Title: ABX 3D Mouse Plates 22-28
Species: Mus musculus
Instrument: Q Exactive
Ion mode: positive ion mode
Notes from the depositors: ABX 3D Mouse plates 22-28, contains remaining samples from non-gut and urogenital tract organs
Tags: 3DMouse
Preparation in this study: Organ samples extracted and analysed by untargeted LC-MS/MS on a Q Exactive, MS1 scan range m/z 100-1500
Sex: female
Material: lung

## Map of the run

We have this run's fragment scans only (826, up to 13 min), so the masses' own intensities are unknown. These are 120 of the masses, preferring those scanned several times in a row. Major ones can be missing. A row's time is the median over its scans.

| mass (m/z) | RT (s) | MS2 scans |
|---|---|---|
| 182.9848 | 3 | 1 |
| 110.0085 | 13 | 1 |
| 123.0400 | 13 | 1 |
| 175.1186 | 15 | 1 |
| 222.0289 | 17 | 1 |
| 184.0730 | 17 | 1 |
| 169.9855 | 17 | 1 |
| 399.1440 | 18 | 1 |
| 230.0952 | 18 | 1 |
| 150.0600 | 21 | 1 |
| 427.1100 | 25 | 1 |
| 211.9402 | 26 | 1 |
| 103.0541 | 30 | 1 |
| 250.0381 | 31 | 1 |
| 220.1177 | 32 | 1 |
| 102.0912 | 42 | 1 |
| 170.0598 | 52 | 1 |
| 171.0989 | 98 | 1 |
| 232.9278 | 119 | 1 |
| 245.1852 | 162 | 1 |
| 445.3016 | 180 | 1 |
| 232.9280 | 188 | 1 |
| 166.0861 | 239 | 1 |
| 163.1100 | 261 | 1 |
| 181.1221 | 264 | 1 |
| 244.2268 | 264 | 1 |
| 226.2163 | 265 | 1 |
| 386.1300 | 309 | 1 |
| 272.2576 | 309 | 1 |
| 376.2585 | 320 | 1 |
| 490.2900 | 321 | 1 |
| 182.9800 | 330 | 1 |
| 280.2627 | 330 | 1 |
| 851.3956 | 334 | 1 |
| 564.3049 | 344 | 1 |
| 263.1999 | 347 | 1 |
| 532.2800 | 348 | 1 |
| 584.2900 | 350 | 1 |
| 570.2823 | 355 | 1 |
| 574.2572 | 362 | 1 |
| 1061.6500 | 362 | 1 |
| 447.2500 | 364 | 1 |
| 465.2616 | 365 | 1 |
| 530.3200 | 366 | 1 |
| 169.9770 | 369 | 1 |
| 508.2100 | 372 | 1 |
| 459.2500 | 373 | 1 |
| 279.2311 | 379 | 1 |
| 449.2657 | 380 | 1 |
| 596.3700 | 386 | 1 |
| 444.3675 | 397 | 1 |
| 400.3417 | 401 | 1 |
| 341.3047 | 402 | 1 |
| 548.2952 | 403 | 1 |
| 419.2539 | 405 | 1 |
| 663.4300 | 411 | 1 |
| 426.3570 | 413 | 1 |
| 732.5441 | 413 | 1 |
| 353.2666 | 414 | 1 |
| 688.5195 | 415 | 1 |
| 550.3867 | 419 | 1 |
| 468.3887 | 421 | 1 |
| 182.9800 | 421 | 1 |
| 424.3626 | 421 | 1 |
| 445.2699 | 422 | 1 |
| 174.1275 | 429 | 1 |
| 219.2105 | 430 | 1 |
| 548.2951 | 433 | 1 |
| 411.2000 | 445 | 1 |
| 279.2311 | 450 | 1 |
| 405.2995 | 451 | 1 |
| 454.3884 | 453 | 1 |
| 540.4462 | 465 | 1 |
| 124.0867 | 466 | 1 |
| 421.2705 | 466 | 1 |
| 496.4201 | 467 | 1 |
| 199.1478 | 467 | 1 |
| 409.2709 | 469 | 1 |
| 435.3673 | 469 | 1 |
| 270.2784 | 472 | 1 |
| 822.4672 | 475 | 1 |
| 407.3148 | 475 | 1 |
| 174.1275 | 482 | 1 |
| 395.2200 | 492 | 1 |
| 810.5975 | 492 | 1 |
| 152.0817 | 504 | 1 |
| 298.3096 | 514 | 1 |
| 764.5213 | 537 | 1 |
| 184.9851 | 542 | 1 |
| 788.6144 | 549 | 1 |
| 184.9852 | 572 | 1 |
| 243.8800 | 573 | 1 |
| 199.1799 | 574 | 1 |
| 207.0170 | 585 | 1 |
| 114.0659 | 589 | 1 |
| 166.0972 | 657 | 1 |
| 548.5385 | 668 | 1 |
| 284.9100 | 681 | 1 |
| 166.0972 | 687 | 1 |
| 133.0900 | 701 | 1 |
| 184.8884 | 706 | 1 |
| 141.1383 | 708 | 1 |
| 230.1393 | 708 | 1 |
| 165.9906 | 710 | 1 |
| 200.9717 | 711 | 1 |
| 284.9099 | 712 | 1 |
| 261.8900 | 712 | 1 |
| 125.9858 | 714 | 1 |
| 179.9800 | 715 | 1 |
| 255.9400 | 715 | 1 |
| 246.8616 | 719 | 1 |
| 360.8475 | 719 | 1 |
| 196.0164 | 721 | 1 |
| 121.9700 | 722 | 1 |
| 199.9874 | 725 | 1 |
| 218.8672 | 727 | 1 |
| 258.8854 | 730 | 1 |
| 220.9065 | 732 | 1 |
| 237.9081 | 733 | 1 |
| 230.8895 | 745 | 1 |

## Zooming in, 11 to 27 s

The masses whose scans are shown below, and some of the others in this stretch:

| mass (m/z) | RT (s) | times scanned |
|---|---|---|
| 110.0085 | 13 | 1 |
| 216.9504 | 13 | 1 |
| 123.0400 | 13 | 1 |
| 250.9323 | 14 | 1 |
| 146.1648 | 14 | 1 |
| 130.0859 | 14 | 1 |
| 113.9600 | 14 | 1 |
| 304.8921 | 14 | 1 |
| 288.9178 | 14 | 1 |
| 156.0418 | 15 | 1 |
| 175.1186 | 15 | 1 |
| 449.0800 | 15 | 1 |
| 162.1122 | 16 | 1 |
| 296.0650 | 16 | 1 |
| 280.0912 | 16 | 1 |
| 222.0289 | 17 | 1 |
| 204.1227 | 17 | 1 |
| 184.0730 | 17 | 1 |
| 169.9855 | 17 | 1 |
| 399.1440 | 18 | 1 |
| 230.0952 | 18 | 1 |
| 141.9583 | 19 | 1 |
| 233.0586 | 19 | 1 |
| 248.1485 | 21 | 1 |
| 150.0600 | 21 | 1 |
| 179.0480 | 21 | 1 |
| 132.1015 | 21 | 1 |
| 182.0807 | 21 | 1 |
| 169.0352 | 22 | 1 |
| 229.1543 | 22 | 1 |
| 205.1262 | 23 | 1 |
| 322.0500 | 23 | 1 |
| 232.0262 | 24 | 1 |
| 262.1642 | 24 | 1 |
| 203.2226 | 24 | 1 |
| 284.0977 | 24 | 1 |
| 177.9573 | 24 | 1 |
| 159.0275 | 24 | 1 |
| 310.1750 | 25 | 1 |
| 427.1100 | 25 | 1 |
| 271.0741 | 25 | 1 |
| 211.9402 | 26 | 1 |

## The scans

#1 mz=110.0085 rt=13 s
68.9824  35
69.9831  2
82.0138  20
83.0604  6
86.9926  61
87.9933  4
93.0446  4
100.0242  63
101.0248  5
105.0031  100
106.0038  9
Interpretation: Probably not a sample metabolite as such: magnesium adduct ion, MgC3H4NO2+. Estimated probability 0.96.

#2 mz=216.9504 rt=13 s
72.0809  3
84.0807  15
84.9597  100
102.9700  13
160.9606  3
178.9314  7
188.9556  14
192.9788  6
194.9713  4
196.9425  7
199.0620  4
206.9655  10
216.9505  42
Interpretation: Likely inorganic or metal-containing ion. Estimated probability 0.80.

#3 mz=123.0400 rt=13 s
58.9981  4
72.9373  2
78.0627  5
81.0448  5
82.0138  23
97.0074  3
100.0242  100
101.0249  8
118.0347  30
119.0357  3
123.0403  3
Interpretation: Probably not a sample metabolite as such: magnesium adduct ion, MgC4H7N2O+. Estimated probability 0.89.

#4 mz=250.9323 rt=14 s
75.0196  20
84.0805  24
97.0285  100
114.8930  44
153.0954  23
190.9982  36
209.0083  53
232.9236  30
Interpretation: No annotation.

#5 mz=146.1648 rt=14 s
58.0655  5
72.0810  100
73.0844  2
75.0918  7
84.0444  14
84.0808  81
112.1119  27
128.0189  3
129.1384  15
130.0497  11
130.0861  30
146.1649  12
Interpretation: [M+H]+ of C7H19N3, probably spermidine, NCCCCNCCCN. Much of the strong signal is not assigned to this ion.

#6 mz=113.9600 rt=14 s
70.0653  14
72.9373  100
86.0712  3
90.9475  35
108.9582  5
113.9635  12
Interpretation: Likely inorganic or metal-containing ion. Estimated probability 0.80.

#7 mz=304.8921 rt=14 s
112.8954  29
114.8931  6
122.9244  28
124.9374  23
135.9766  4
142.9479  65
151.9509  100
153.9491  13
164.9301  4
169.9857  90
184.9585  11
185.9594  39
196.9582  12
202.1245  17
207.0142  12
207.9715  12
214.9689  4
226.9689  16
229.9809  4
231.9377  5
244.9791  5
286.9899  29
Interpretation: Likely inorganic or metal-containing ion. Estimated probability 0.80.

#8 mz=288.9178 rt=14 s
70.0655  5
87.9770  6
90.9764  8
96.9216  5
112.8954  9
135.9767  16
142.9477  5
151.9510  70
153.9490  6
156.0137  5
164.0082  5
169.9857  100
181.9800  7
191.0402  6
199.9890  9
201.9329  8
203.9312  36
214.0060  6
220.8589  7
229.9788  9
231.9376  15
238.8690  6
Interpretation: Likely inorganic or metal-containing ion. Estimated probability 0.80.

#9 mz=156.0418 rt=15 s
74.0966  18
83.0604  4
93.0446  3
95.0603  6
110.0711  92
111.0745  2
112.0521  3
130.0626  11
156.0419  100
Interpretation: Likely inorganic or metal-containing ion. A better scan would help confirm this. Estimated probability 0.78.

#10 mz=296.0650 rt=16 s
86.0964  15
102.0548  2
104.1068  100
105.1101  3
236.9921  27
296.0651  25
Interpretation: [M+K]+ of C8H20NO6P, probably Glycero-3-phosphocholine, C[N+](C)(C)CCOP(=O)([O-])OCC(O)CO. Estimated probability 0.87. Class: Glycerophospholipids.
Structure candidates for C8H20NO6P [M+K]+, most likely first: Glycero-3-phosphocholine, C[N+](C)(C)CCOP(=O)([O-])OCC(O)CO 87%; none of these 13%
Peak assignments: m/z 296.0651 precursor; m/z 236.9921 C5H11KO6P+ (C3H9N lost); m/z 104.1068 C5H14NO+ choline; m/z 86.0964 C5H12N+

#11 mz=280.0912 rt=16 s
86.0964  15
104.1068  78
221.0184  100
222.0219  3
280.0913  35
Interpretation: Comes out with scan 10, and together they fit one molecule, C8H20NO6P, as [M+K]+ there and [M+Na]+ here. C8H20NO6P, seen as [M+Na]+; assigned to Glycero-3-phosphocholine, C[N+](C)(C)CCOP(=O)([O-])OCC(O)CO. Estimated probability 0.98. Class: Glycerophospholipids.
Structure candidates for C8H20NO6P [M+Na]+, most likely first: Glycero-3-phosphocholine, C[N+](C)(C)CCOP(=O)([O-])OCC(O)CO 98%; none of these 2%
Peak assignments: m/z 280.0913 precursor; m/z 221.0184 C5H11NaO6P+ (C3H9N lost); m/z 104.1068 C5H14NO+ choline; m/z 86.0964 C5H12N+

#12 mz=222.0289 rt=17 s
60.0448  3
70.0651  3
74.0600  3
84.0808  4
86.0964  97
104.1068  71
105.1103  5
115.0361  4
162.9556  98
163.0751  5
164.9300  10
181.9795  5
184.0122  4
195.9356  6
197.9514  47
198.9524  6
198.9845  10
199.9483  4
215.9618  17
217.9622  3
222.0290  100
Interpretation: Tentatively Phosphocholine, C[N+](C)(C)CCOP(=O)([O-])O (C5H14NO4P, [M+K]+). Estimated probability 0.63. Class: Organic phosphoric acids and derivatives.
Structure candidates for C5H14NO4P [M+K]+, most likely first: Phosphocholine, C[N+](C)(C)CCOP(=O)([O-])O 63%; none of these 37%
Peak assignments: m/z 222.0290 precursor; m/z 162.9556 C2H5KO4P+ (C3H9N lost); m/z 104.1068 C5H14NO+; m/z 86.0964 C5H12N+

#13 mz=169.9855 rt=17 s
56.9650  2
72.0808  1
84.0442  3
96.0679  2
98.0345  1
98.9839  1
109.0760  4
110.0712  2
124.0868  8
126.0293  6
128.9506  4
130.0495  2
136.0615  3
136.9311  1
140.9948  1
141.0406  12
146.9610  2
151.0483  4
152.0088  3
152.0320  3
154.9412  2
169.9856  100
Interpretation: Likely inorganic or metal-containing ion. A better scan would help confirm this. Estimated probability 0.78.

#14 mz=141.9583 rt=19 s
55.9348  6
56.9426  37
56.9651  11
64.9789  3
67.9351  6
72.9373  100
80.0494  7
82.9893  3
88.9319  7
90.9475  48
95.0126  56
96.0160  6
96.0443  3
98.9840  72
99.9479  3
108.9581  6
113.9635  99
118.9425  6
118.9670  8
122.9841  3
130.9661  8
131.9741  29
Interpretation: Likely inorganic or metal-containing ion. Estimated probability 0.80.

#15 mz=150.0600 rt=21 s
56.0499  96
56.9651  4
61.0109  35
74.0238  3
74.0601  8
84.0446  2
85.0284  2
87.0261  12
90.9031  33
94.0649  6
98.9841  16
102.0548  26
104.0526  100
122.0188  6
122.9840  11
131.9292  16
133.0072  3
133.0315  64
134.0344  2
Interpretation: Ion C5H12NO2S+, likely [M+H]+ of C5H11NO2S; structure open. Estimated probability 0.84. Class: Carboxylic acids and derivatives.
Structure candidates for C5H11NO2S [M+H]+, most likely first: Methionine, CSCCC(N)C(=O)O 14%; none of these 86%
Peak assignments: m/z 133.0315 C5H9O2S+ (NH3 lost); m/z 104.0526 C4H10NS+ (CH2O2 lost); m/z 102.0548 C4H8NO2+ (CH4S lost); m/z 87.0261 C4H7S+ (CH5NO2 lost); m/z 74.0601 C3H8NO+ (C2H4OS lost); m/z 61.0109 C2H5S+ (C3H7NO2 lost); m/z 56.0499 C3H6N+ (C2H6O2S lost)

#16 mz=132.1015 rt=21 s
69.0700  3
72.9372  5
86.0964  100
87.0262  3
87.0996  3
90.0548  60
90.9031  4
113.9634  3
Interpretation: [M+H]+ of C6H13NO2; a weak lead is Leucine, CC(C)CC(N)C(=O)O or something close to it. Estimated probability 0.55. Class: Carboxylic acids and derivatives.
Peak assignments: m/z 90.0548 C3H8NO2+ (C3H6 lost); m/z 86.0964 C5H12N+ (CH2O2 lost)

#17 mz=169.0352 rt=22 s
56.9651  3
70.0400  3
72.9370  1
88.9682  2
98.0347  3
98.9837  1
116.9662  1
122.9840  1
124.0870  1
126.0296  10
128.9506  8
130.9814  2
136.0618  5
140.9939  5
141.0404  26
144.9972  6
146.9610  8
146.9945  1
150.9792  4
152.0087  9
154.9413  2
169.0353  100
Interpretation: [M+H]+ of C5H4N4O3, probably Uric acid, O=c1[nH]c(=O)c2[nH]c(O)nc2[nH]1. Estimated probability 0.82. Class: Imidazopyrimidines. A better scan would help confirm this.
Structure candidates for C5H4N4O3 [M+H]+, most likely first: Uric acid, O=c1[nH]c(=O)c2[nH]c(O)nc2[nH]1 82%; 2,4-dihydro-1H-pyrazolo[4,3-d]pyrimidine-3,5,7-trione, O=c1[nH]c(=O)c2[nH][nH]c(=O)c2[nH]1 3%; none of these 15%
Peak assignments: m/z 169.0353 precursor; m/z 141.0404 C4H5N4O2+ (CO lost); m/z 126.0296 C4H4N3O2+ (HNCO lost); m/z 98.0347 C3H4N3O+ (C2HNO2 lost)

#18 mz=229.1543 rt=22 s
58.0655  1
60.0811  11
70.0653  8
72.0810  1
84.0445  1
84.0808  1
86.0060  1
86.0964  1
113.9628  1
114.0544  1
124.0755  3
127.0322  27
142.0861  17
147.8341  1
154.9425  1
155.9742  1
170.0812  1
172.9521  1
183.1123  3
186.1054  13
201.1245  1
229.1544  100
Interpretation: Composition C11H21N2O3+; not identified further. A better scan would help confirm this.

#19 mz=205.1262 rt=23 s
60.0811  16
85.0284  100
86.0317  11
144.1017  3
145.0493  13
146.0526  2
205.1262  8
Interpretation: Composition C9H18NO4+; not identified further. What was isolated is the M+1 isotope of that ion. Estimated probability 0.98.

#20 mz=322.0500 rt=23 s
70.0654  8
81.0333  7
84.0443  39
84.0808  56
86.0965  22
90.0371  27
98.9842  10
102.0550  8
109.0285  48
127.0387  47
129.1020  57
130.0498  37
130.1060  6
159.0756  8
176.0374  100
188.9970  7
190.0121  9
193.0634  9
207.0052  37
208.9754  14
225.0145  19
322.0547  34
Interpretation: Fragments with one fitting formula: 130.0498 C5H8NO3+, 127.0387 C6H7O3+, 109.0285 C6H5O2+, 102.0550 C4H8NO2+, 86.0965 C5H12N+, 84.0808 C5H10N+, 84.0443 C4H6NO+, 81.0333 C5H5O+, 70.0654 C4H8N+.

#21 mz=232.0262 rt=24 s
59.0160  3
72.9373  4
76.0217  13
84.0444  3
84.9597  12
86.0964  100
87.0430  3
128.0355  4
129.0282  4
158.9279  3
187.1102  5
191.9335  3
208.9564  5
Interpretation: Likely inorganic or metal-containing ion. A better scan would help confirm this. Estimated probability 0.78.

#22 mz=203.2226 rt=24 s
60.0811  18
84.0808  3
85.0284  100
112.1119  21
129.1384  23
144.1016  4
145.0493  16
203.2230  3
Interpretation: Composition C10H27N4+; not identified further. Much of the strong signal is not assigned to this ion.

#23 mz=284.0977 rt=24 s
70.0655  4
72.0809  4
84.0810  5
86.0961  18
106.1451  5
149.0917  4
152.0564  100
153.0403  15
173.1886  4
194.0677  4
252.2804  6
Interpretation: Tentatively Guanosine, Nc1nc2c(ncn2C2OC(CO)C(O)C2O)c(=O)[nH]1 (C10H13N5O5, [M+H]+). Estimated probability 0.65. Class: Purine nucleosides.
Structure candidates for C10H13N5O5 [M+H]+, most likely first: Guanosine, Nc1nc2c(ncn2C2OC(CO)C(O)C2O)c(=O)[nH]1 65%; none of these 35%
Peak assignments: m/z 153.0403 C5H5N4O2+; m/z 152.0564 C5H6N5O+; m/z 84.0810 C5H10N+; m/z 72.0809 C4H10N+; m/z 70.0655 C4H8N+

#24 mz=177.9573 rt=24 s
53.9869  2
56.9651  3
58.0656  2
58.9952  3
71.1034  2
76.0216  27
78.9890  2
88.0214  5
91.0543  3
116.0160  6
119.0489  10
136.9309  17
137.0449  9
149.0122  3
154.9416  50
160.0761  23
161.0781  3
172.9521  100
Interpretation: Likely inorganic or metal-containing ion. Estimated probability 0.80.

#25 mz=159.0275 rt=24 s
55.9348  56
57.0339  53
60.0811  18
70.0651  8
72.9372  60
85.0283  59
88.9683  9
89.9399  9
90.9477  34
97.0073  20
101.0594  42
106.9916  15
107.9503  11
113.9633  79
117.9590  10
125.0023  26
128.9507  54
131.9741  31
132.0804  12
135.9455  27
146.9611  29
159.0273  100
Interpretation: Likely inorganic or metal-containing ion. Estimated probability 0.80.

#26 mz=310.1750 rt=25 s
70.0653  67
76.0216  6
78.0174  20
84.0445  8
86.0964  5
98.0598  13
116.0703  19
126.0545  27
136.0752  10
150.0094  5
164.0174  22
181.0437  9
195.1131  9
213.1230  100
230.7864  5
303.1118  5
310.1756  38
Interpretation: [M+H]+ of C15H23N3O4; probably Pro-Pro-Pro, O=C(O)C1CCCN1C(=O)C1CCCN1C(=O)C1CCCN1 or a near isomer. Estimated probability 0.76. Class: Polypeptides.
Peak assignments: m/z 310.1756 precursor; m/z 213.1230 C10H17N2O3+ (C5H7NO lost); m/z 195.1131 C10H15N2O2+; m/z 136.0752 C8H10NO+; m/z 126.0545 C6H8NO2+; m/z 116.0703 C5H10NO2+; m/z 98.0598 C5H8NO+; m/z 86.0964 C5H12N+; m/z 84.0445 C4H6NO+; m/z 70.0653 C4H8N+

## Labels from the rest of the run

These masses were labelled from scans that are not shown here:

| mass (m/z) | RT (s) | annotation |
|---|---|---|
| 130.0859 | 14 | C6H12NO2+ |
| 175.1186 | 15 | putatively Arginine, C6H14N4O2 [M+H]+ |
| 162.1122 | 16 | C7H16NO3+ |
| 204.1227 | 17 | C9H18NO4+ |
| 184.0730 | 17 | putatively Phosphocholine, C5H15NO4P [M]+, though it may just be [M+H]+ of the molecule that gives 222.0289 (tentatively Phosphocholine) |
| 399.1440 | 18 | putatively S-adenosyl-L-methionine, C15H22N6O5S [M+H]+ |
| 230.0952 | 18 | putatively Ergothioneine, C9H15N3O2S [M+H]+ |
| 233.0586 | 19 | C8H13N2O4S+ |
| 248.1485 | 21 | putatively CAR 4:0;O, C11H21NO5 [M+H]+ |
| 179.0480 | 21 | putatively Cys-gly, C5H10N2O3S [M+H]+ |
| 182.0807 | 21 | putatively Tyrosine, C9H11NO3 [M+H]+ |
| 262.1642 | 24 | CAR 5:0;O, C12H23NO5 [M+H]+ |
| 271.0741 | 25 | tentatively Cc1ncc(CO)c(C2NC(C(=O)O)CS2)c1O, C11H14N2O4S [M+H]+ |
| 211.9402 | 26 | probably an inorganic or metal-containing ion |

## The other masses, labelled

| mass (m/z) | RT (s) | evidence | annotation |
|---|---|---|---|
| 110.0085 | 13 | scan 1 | probably a magnesium adduct ion |
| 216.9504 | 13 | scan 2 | probably an inorganic or metal-containing ion |
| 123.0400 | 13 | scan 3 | probably a magnesium adduct ion |
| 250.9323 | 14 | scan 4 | unassigned |
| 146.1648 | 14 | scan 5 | likely spermidine, C7H19N3 [M+H]+ (the spectrum may be mixed) |
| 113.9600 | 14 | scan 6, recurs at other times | probably an inorganic or metal-containing ion (perhaps background, or a peak's tail) |
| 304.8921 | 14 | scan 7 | probably an inorganic or metal-containing ion |
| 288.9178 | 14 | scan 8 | probably an inorganic or metal-containing ion |
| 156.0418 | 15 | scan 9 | probably an inorganic or metal-containing ion |
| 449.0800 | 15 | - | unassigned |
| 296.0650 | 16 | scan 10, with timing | probably [M+K]+ of the molecule that gives 280.0912 (Glycero-3-phosphocholine) |
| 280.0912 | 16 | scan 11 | Glycero-3-phosphocholine, C8H20NO6P [M+Na]+ |
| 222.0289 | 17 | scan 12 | tentatively Phosphocholine, C5H14NO4P [M+K]+ |
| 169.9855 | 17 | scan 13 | probably an inorganic or metal-containing ion |
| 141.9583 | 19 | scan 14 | probably an inorganic or metal-containing ion |
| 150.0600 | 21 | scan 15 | probably C5H11NO2S [M+H]+ |
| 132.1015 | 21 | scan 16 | tentatively Leucine or an isomer, C6H13NO2 [M+H]+ |
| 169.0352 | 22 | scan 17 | likely Uric acid, C5H4N4O3 [M+H]+ |
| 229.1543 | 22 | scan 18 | probably C11H21N2O3+ |
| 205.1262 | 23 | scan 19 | perhaps an isotope peak of C9H18NO4+ |
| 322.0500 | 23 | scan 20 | unassigned |
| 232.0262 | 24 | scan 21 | probably an inorganic or metal-containing ion |
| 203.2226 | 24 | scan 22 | probably C10H27N4+ (the spectrum may be mixed) |
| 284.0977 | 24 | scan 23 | tentatively Guanosine, C10H13N5O5 [M+H]+ |
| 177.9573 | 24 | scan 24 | probably an inorganic or metal-containing ion |
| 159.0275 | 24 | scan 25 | probably an inorganic or metal-containing ion |
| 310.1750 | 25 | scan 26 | likely Pro-Pro-Pro or an isomer, C15H23N3O4 [M+H]+ |
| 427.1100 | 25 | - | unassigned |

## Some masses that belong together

- At 16 s, 2 masses probably come from one molecule, Glycero-3-phosphocholine (C8H20NO6P): 280.0912 [M+Na]+ and 296.0650 [M+K]+.